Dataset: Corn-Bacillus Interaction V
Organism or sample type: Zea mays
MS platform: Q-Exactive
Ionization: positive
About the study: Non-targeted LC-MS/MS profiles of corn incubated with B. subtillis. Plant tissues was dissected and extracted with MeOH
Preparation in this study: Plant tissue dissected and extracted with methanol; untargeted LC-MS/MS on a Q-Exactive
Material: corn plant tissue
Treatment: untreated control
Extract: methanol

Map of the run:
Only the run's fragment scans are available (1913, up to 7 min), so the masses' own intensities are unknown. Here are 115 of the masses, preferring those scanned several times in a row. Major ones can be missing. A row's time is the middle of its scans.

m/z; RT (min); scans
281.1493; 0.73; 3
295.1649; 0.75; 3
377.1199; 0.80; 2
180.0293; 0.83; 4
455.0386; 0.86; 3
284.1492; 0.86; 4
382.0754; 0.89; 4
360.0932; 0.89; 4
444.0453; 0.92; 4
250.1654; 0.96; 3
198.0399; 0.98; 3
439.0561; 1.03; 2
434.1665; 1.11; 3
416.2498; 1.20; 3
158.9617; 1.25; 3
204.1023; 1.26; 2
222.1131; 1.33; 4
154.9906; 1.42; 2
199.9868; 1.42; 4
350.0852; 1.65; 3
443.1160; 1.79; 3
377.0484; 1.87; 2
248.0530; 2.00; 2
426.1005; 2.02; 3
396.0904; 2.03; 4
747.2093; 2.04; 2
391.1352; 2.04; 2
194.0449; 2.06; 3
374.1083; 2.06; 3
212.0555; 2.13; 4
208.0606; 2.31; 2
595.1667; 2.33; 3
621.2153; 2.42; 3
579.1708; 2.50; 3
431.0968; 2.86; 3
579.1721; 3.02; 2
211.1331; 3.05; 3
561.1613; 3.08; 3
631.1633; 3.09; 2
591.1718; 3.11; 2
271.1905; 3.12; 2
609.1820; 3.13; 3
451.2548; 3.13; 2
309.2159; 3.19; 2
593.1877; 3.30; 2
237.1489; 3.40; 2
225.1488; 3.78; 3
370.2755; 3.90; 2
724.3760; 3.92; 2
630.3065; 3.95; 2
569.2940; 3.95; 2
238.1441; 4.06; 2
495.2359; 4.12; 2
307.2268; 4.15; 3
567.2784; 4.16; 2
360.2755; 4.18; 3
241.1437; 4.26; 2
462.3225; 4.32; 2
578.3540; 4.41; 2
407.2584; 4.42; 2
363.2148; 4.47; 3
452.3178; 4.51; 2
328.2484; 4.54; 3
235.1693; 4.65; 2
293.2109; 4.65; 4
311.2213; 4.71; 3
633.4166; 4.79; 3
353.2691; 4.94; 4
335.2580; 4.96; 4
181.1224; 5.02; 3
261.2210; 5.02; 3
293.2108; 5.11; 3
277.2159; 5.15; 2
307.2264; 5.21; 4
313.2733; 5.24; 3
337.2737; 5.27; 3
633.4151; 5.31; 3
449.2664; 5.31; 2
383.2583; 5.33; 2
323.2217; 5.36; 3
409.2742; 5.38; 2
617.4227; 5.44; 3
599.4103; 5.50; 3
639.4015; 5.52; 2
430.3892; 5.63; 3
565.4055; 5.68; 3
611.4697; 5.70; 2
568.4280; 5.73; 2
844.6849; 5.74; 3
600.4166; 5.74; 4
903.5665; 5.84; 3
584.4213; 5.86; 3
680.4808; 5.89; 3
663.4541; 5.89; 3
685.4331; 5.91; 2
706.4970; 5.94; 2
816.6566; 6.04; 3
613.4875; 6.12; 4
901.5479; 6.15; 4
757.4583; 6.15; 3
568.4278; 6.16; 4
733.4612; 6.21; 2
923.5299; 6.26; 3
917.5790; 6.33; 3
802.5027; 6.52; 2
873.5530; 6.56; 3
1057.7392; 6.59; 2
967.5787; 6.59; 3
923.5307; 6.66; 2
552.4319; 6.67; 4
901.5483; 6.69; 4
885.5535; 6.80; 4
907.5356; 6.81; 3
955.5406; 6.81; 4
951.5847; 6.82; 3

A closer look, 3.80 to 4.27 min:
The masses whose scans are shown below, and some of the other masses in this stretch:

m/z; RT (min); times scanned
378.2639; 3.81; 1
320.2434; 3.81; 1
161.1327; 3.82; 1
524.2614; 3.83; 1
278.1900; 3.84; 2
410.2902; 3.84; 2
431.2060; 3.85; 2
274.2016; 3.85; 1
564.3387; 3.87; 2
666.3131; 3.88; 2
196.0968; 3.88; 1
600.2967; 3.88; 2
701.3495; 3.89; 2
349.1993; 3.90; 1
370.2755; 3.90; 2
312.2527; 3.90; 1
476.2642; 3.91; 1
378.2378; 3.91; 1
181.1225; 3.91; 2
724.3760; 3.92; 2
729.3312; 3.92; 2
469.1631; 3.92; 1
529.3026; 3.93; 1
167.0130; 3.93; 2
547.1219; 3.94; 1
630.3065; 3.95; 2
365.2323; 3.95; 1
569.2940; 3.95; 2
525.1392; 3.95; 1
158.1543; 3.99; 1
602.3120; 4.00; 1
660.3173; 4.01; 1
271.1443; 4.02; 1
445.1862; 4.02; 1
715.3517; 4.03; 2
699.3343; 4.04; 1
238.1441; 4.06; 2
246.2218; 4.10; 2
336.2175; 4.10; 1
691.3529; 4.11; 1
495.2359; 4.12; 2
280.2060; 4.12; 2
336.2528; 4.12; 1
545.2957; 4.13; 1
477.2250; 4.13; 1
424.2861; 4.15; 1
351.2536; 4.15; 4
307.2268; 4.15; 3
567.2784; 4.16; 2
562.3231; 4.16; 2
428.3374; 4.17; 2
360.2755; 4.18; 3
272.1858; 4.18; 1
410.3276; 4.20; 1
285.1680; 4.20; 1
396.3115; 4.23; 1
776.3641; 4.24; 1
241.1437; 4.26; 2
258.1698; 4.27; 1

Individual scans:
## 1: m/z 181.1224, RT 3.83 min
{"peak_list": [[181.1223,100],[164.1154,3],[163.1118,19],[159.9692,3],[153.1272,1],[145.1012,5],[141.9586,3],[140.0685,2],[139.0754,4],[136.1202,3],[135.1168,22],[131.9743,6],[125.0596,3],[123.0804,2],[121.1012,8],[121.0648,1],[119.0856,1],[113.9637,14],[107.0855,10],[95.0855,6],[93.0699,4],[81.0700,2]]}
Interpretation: [M+H]+ of C11H16O2, probably Dihydroactinidiolide, CC1(C)CCCC2(C)OC(=O)C=C12.
Annotated peaks:
  81.0700 C6H9+
  93.0699 C7H9+ (loss of C4H8O2)
  95.0855 C7H11+ (loss of C4H6O2)
  107.0855 C8H11+ (loss of C3H6O2)
  119.0856 C9H11+ (loss of C2H6O2)
  121.0648 C8H9O+ (loss of C3H8O)
  123.0804 C8H11O+ (loss of C3H6O)
  125.0596 C7H9O2+ (loss of C4H8)
  135.1168 C10H15+ (loss of CH2O2)
  139.0754 C8H11O2+ (loss of C3H6)
  145.1012 C11H13+ (loss of 2 H2O)
  153.1272 C10H17O+ (loss of CO)
  163.1118 C11H15O+ (loss of H2O)
  181.1223 C11H17O2+ (precursor)
Possible structures for C11H16O2 [M+H]+ (probability):
  Dihydroactinidiolide, CC1(C)CCCC2(C)OC(=O)C=C12, p=81%
  other, p=19%

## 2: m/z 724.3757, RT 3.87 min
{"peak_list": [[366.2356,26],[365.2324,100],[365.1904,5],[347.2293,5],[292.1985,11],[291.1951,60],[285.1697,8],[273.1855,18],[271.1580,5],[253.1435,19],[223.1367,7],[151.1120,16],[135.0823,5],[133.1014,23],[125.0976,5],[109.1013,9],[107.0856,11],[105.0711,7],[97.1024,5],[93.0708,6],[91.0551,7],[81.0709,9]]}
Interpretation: C33H58NO16+; most likely C33H54O16 as [M+NH4]+. No structure assigned. Another ion of the same compound would help confirm this.
Annotated peaks:
  81.0709 C6H9+
  91.0551 C7H7+
  93.0708 C7H9+
  107.0856 C8H11+
  109.1013 C8H13+
  133.1014 C10H13+
  151.1120 C10H15O+
  253.1435 C14H21O4+
  273.1855 C18H25O2+
  285.1697 C15H25O5+
  291.1951 C18H27O3+
  365.1904 C27H25O+
  365.2324 C21H33O5+

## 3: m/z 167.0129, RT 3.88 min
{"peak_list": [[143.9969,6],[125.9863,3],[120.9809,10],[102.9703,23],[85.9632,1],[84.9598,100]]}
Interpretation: Probably not a sample metabolite as such: calcium adduct ion, CaC5H7N2O2+.

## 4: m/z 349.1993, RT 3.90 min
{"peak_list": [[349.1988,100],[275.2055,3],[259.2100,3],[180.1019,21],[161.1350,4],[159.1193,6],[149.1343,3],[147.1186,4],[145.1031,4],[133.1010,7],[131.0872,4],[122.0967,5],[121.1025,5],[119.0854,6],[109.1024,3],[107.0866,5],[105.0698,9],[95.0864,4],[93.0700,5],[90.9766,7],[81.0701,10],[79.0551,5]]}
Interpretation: Best ion formula, uncertain: C20H29O5+. A better scan would help confirm this.

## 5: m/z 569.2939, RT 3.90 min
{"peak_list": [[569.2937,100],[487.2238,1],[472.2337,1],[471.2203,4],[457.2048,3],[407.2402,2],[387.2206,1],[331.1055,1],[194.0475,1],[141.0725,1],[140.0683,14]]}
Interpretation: Best ion formula, uncertain: C27H46NaO11+. Another ion of the same compound would help confirm this.

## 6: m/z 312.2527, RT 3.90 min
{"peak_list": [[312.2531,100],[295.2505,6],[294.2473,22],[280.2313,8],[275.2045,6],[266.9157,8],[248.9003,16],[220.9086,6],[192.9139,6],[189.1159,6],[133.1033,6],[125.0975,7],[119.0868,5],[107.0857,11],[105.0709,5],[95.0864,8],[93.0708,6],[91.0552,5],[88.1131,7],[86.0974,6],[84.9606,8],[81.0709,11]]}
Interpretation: Best ion formula, uncertain: C18H34NO3+.

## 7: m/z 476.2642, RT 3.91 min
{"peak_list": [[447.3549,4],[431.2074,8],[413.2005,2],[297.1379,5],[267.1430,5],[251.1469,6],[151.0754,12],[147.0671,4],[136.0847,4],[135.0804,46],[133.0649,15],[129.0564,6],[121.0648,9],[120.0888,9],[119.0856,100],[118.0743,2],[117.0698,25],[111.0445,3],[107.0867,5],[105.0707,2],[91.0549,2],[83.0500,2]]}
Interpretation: Best ion formula, uncertain: C26H38NO7+.
Annotated peaks:
  117.0698 C9H9+
  119.0856 C9H11+
  121.0648 C8H9O+
  133.0649 C9H9O+
  135.0804 C9H11O+
  151.0754 C9H11O2+
  267.1430 C11H23O7+
  431.2074 C24H31O7+ (loss of C2H7N)

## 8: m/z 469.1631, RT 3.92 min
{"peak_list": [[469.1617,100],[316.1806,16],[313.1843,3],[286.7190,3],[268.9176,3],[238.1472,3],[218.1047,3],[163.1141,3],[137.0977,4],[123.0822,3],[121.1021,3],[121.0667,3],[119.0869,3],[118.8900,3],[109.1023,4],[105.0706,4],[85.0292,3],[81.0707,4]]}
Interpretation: Best ion formula, uncertain: C24H30KO7+. Another ion of the same compound would help confirm this.

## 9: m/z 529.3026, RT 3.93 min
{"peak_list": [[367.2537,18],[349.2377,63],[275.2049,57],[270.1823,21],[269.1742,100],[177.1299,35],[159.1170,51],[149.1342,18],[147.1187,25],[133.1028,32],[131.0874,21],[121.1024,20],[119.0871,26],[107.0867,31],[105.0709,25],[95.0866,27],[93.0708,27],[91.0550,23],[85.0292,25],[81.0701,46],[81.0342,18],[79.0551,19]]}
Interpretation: Best ion formula, uncertain: C27H45O10+. A better scan would help confirm this.
Annotated peaks:
  79.0551 C6H7+
  81.0342 C5H5O+
  81.0701 C6H9+
  85.0292 C4H5O2+
  91.0550 C7H7+
  93.0708 C7H9+
  95.0866 C7H11+
  105.0709 C8H9+
  159.1170 C12H15+
  269.1742 C15H25O4+
  349.2377 C21H33O4+

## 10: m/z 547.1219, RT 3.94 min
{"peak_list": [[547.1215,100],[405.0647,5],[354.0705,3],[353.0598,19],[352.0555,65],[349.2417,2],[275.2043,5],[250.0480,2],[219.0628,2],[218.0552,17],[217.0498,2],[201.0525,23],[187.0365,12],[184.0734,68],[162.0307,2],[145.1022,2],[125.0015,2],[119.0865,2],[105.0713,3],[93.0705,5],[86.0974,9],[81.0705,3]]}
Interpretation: Small ions: 93.0705 C7H9+, 86.0974 C5H12N+.

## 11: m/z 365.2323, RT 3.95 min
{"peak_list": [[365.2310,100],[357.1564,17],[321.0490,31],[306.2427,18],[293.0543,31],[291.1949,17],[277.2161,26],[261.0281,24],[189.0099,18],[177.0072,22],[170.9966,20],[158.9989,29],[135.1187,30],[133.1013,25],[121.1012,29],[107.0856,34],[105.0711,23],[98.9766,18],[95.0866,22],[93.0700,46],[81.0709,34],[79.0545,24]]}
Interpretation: Best ion formula, uncertain: C21H33O5+. A better scan would help confirm this.

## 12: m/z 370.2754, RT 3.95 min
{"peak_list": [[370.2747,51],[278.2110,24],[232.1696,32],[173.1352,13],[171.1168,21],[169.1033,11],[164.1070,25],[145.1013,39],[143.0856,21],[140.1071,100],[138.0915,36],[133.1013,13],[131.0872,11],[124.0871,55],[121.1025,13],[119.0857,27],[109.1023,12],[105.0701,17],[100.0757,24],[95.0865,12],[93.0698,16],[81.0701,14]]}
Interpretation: Small ions: 171.1168 C13H15+, 145.1013 C11H13+, 143.0856 C11H11+, 133.1013 C10H13+, 119.0857 C9H11+, 105.0701 C8H9+, 95.0865 C7H11+, 93.0698 C7H9+, 81.0701 C6H9+.

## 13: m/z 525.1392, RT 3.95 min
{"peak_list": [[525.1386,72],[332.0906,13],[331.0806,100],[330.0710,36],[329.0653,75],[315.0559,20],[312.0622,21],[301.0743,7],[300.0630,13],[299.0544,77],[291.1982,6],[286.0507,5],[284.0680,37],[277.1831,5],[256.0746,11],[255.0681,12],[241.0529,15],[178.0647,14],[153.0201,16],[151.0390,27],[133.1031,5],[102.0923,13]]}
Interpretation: C27H25O11+; most likely C27H24O11 as [M+H]+. No structure assigned.
Annotated peaks:
  151.0390 C8H7O3+
  256.0746 C15H12O4+•
  284.0680 C16H12O5+•
  299.0544 C16H11O6+
  300.0630 C16H12O6+•
  312.0622 C17H12O6+•
  329.0653 C17H13O7+
  331.0806 C17H15O7+
  332.0906 C17H16O7+•
  525.1386 C27H25O11+ (precursor)
Possible structures for C27H24O11 [M+H]+ (probability):
  COc1cc(C(=O)C(CO)Oc2c(OC)cc(-c3cc(=O)c4c(O)cc(O)cc4o3)cc2OC)ccc1O (in silico), p=20%
  other, p=80%

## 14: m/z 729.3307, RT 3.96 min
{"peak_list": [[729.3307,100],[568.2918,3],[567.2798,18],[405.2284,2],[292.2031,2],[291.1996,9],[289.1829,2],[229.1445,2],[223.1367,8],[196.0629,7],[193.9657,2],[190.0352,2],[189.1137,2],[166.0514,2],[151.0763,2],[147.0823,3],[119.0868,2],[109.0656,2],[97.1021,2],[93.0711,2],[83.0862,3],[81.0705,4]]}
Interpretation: Comes out with scan 2, and the two masses fit one molecule, C33H54O16, as [M+NH4]+ there and [M+Na]+ here. That would make the ion C33H54NaO16+.

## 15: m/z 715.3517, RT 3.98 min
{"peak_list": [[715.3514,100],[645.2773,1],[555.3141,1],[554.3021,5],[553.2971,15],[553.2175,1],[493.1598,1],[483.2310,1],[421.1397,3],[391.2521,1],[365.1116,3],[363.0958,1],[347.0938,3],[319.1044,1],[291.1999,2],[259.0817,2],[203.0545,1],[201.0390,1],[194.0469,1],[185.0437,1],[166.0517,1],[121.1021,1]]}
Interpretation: C33H56NaO15+; most likely C33H56O15 as [M+Na]+. No structure assigned. A better scan would help confirm this.
Annotated peaks:
  185.0437 C8H9O5+
  201.0390 C8H9O6+
  203.0545 C8H11O6+
  259.0817 C11H15O7+
  319.1044 C13H19O9+
  347.0938 C12H20NaO10+
  553.2971 C27H46NaO10+
  715.3514 C33H56NaO15+ (precursor)

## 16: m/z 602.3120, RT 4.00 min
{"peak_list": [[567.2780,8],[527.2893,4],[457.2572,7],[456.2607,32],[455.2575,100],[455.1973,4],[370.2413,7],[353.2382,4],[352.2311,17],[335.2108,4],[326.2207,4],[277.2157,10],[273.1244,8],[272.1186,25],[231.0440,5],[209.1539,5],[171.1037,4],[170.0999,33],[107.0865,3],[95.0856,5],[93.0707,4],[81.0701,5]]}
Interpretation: Best ion formula, uncertain: C28H48N3O9S+. Another ion of the same compound would help confirm this.
Annotated peaks:
  81.0701 C6H9+
  95.0856 C7H11+
  170.0999 C9H16NS+
  209.1539 C13H21O2+
  272.1186 C18H14N3+
  277.2157 C18H29O2+
  352.2311 C20H34NO2S+
  370.2413 C20H36NO3S+
  455.2575 C23H39N2O5S+

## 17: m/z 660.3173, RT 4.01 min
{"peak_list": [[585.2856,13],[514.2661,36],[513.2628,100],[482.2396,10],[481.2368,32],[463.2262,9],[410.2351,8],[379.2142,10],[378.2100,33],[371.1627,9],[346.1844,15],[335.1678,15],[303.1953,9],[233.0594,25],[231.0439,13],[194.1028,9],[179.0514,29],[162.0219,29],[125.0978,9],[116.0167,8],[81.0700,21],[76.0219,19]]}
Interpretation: Precursor loses C2H5NO2 to 585.2856. Small ions: 81.0700 C6H9+.

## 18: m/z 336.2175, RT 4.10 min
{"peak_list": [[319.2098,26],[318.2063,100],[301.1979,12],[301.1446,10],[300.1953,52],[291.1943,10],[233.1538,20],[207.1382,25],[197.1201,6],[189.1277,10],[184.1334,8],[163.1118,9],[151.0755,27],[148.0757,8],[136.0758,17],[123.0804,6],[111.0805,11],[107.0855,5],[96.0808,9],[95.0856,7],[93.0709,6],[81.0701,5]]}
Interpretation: C19H30NO4+; most likely C19H29NO4 as [M+H]+. No structure assigned.
Annotated peaks:
  81.0701 C6H9+
  93.0709 C7H9+
  95.0856 C7H11+
  96.0808 C6H10N+
  107.0855 C8H11+
  111.0805 C7H11O+
  123.0804 C8H11O+
  136.0758 C8H10NO+
  148.0757 C9H10NO+
  151.0755 C9H11O2+
  163.1118 C11H15O+
  184.1334 C10H18NO2+
  189.1277 C13H17O+
  207.1382 C13H19O2+
  233.1538 C15H21O2+
  291.1943 C18H27O3+ (loss of CH3NO)
  300.1953 C19H26NO2+ (loss of 2 H2O)
  318.2063 C19H28NO3+ (loss of H2O)
Possible structures for C19H29NO4 [M+H]+ (probability):
  Cinnabaramide A, CCCCCCC1C(=O)NC2(C(O)C3C=CCCC3)C(=O)OC12C, p=21%
  other, p=79%

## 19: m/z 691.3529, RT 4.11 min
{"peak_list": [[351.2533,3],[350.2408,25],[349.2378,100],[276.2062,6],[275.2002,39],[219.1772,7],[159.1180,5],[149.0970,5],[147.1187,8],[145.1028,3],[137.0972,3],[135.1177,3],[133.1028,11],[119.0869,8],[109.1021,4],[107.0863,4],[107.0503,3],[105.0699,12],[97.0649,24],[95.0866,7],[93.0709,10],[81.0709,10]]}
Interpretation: Best ion formula, uncertain: C33H55O15+.
Annotated peaks:
  81.0709 C6H9+
  93.0709 C7H9+
  95.0866 C7H11+
  97.0649 C6H9O+
  105.0699 C8H9+
  149.0970 C10H13O+
  275.2002 C18H27O2+
  349.2378 C21H33O4+

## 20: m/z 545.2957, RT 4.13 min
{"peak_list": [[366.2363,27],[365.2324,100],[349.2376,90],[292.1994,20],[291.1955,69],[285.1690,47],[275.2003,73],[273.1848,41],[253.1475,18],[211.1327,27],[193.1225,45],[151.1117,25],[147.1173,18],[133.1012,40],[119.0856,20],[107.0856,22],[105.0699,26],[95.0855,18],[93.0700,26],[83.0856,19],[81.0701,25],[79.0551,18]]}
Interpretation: Ion formula C27H45O11+; adduct and structure open.
Annotated peaks:
  79.0551 C6H7+
  81.0701 C6H9+
  83.0856 C6H11+
  93.0700 C7H9+
  95.0855 C7H11+
  105.0699 C8H9+
  107.0856 C8H11+
  119.0856 C9H11+
  133.1012 C10H13+
  147.1173 C11H15+
  151.1117 C10H15O+
  193.1225 C12H17O2+
  211.1327 C12H19O3+
  273.1848 C18H25O2+
  275.2003 C18H27O2+
  285.1690 C15H25O5+
  291.1955 C18H27O3+
  349.2376 C21H33O4+
  365.2324 C21H33O5+

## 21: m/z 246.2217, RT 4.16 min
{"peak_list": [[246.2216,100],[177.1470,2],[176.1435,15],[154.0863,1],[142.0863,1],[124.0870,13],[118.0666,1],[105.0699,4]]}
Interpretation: Ion formula C17H28N+; adduct and structure open. May be an in-source fragment.
Annotated peaks:
  105.0699 C8H9+
  176.1435 C12H18N+ (loss of C5H10)
  246.2216 C17H28N+ (precursor)

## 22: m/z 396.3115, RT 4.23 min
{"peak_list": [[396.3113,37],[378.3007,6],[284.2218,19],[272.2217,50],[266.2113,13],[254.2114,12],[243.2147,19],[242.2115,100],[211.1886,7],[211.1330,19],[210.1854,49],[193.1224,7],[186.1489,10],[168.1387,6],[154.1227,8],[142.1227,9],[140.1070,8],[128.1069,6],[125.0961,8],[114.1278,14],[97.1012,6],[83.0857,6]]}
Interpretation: Formula only (level 4): ion C23H42NO4+; adduct uncertain.
Annotated peaks:
  83.0857 C6H11+
  97.1012 C7H13+
  114.1278 C7H16N+
  125.0961 C8H13O+
  128.1069 C7H14NO+
  140.1070 C8H14NO+
  142.1227 C8H16NO+
  154.1227 C9H16NO+
  168.1387 C10H18NO+
  186.1489 C10H20NO2+
  193.1224 C12H17O2+
  210.1854 C13H24NO+
  211.1330 C12H19O3+
  242.2115 C14H28NO2+
  254.2114 C15H28NO2+
  266.2113 C16H28NO2+
  272.2217 C15H30NO3+
  284.2218 C16H30NO3+
  378.3007 C23H40NO3+ (loss of H2O)
  396.3113 C23H42NO4+ (precursor)

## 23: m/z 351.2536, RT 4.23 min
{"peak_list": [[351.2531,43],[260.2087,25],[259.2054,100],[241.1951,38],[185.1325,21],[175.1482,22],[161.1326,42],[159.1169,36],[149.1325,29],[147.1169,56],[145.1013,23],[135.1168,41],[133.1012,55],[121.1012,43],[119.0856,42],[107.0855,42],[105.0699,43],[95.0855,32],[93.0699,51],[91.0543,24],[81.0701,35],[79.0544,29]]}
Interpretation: Ion formula C21H35O4+; adduct and structure open.
Annotated peaks:
  79.0544 C6H7+
  81.0701 C6H9+
  91.0543 C7H7+
  93.0699 C7H9+
  95.0855 C7H11+
  105.0699 C8H9+
  107.0855 C8H11+
  119.0856 C9H11+
  133.1012 C10H13+
  135.1168 C10H15+
  145.1013 C11H13+
  147.1169 C11H15+
  149.1325 C11H17+
  159.1169 C12H15+
  161.1326 C12H17+
  175.1482 C13H19+
  185.1325 C14H17+
  241.1951 C18H25+
  259.2054 C18H27O+ (loss of C3H8O3)
  351.2531 C21H35O4+ (precursor)

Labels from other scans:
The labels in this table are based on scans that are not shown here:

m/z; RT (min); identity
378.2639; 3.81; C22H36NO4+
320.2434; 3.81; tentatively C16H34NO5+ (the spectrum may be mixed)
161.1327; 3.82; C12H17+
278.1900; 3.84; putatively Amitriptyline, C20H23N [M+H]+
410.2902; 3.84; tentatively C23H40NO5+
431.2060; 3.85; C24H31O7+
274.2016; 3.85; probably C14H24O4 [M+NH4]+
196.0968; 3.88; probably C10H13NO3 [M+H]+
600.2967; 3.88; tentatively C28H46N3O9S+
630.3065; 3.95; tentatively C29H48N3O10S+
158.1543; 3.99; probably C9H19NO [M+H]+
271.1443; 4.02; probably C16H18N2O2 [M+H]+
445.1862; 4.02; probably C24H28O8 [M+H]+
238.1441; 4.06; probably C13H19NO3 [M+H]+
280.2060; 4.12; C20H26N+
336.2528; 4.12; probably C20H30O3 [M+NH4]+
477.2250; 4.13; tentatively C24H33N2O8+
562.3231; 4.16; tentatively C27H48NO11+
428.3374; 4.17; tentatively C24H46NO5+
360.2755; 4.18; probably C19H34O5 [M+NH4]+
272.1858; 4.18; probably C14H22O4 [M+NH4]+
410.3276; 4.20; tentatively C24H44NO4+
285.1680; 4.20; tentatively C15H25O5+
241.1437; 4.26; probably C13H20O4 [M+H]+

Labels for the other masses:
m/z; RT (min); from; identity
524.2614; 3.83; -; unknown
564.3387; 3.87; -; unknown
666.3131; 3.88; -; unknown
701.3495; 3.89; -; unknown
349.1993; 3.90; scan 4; tentatively C20H29O5+
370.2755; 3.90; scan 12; unknown
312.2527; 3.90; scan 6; tentatively C18H34NO3+
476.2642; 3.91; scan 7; tentatively C26H38NO7+
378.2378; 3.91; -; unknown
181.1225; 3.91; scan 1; likely Dihydroactinidiolide, C11H16O2 [M+H]+
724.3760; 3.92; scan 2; probably C33H54O16 [M+NH4]+
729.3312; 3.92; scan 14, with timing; probably [M+Na]+ of the molecule that gives 724.3760 (C33H54O16)
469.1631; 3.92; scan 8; tentatively C24H30KO7+
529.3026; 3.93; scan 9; tentatively C27H45O10+
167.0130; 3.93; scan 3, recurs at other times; probably a calcium adduct ion (perhaps background, or a peak's tail)
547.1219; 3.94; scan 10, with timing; probably [M+Na]+ of the molecule that gives 525.1392 (C27H24O11)
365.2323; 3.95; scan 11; tentatively C21H33O5+
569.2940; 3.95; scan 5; tentatively C27H46NaO11+
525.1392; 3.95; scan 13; probably C27H24O11 [M+H]+
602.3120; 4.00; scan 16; tentatively C28H48N3O9S+
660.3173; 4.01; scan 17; unknown
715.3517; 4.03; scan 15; probably C33H56O15 [M+Na]+
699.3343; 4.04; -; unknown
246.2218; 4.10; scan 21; probably C17H28N+
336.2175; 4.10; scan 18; probably C19H29NO4 [M+H]+
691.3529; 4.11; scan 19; tentatively C33H55O15+
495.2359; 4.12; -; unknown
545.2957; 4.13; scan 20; C27H45O11+
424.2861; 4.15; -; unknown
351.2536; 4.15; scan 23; C21H35O4+
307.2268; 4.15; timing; probably [M+H-2H2O]+ of the molecule that gives 360.2755 (C19H34O5)
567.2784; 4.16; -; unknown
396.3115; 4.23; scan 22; C23H42NO4+
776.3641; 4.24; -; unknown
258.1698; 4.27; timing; probably [M+NH4]+ of the molecule that gives 241.1437 (C13H20O4)

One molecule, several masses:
- At 3.92 min, 2 masses probably come from one molecule, C33H54O16: 724.3760 [M+NH4]+ and 729.3312 [M+Na]+.
- At 3.95 min, 2 masses probably come from one molecule, C27H24O11: 525.1392 [M+H]+ and 547.1219 [M+Na]+.
- At 4.18 min, 2 masses probably come from one molecule, C19H34O5: 360.2755 [M+NH4]+ and 307.2268 [M+H-2H2O]+.
- At 4.26 min, 2 masses probably come from one molecule, C13H20O4: 241.1437 [M+H]+ and 258.1698 [M+NH4]+.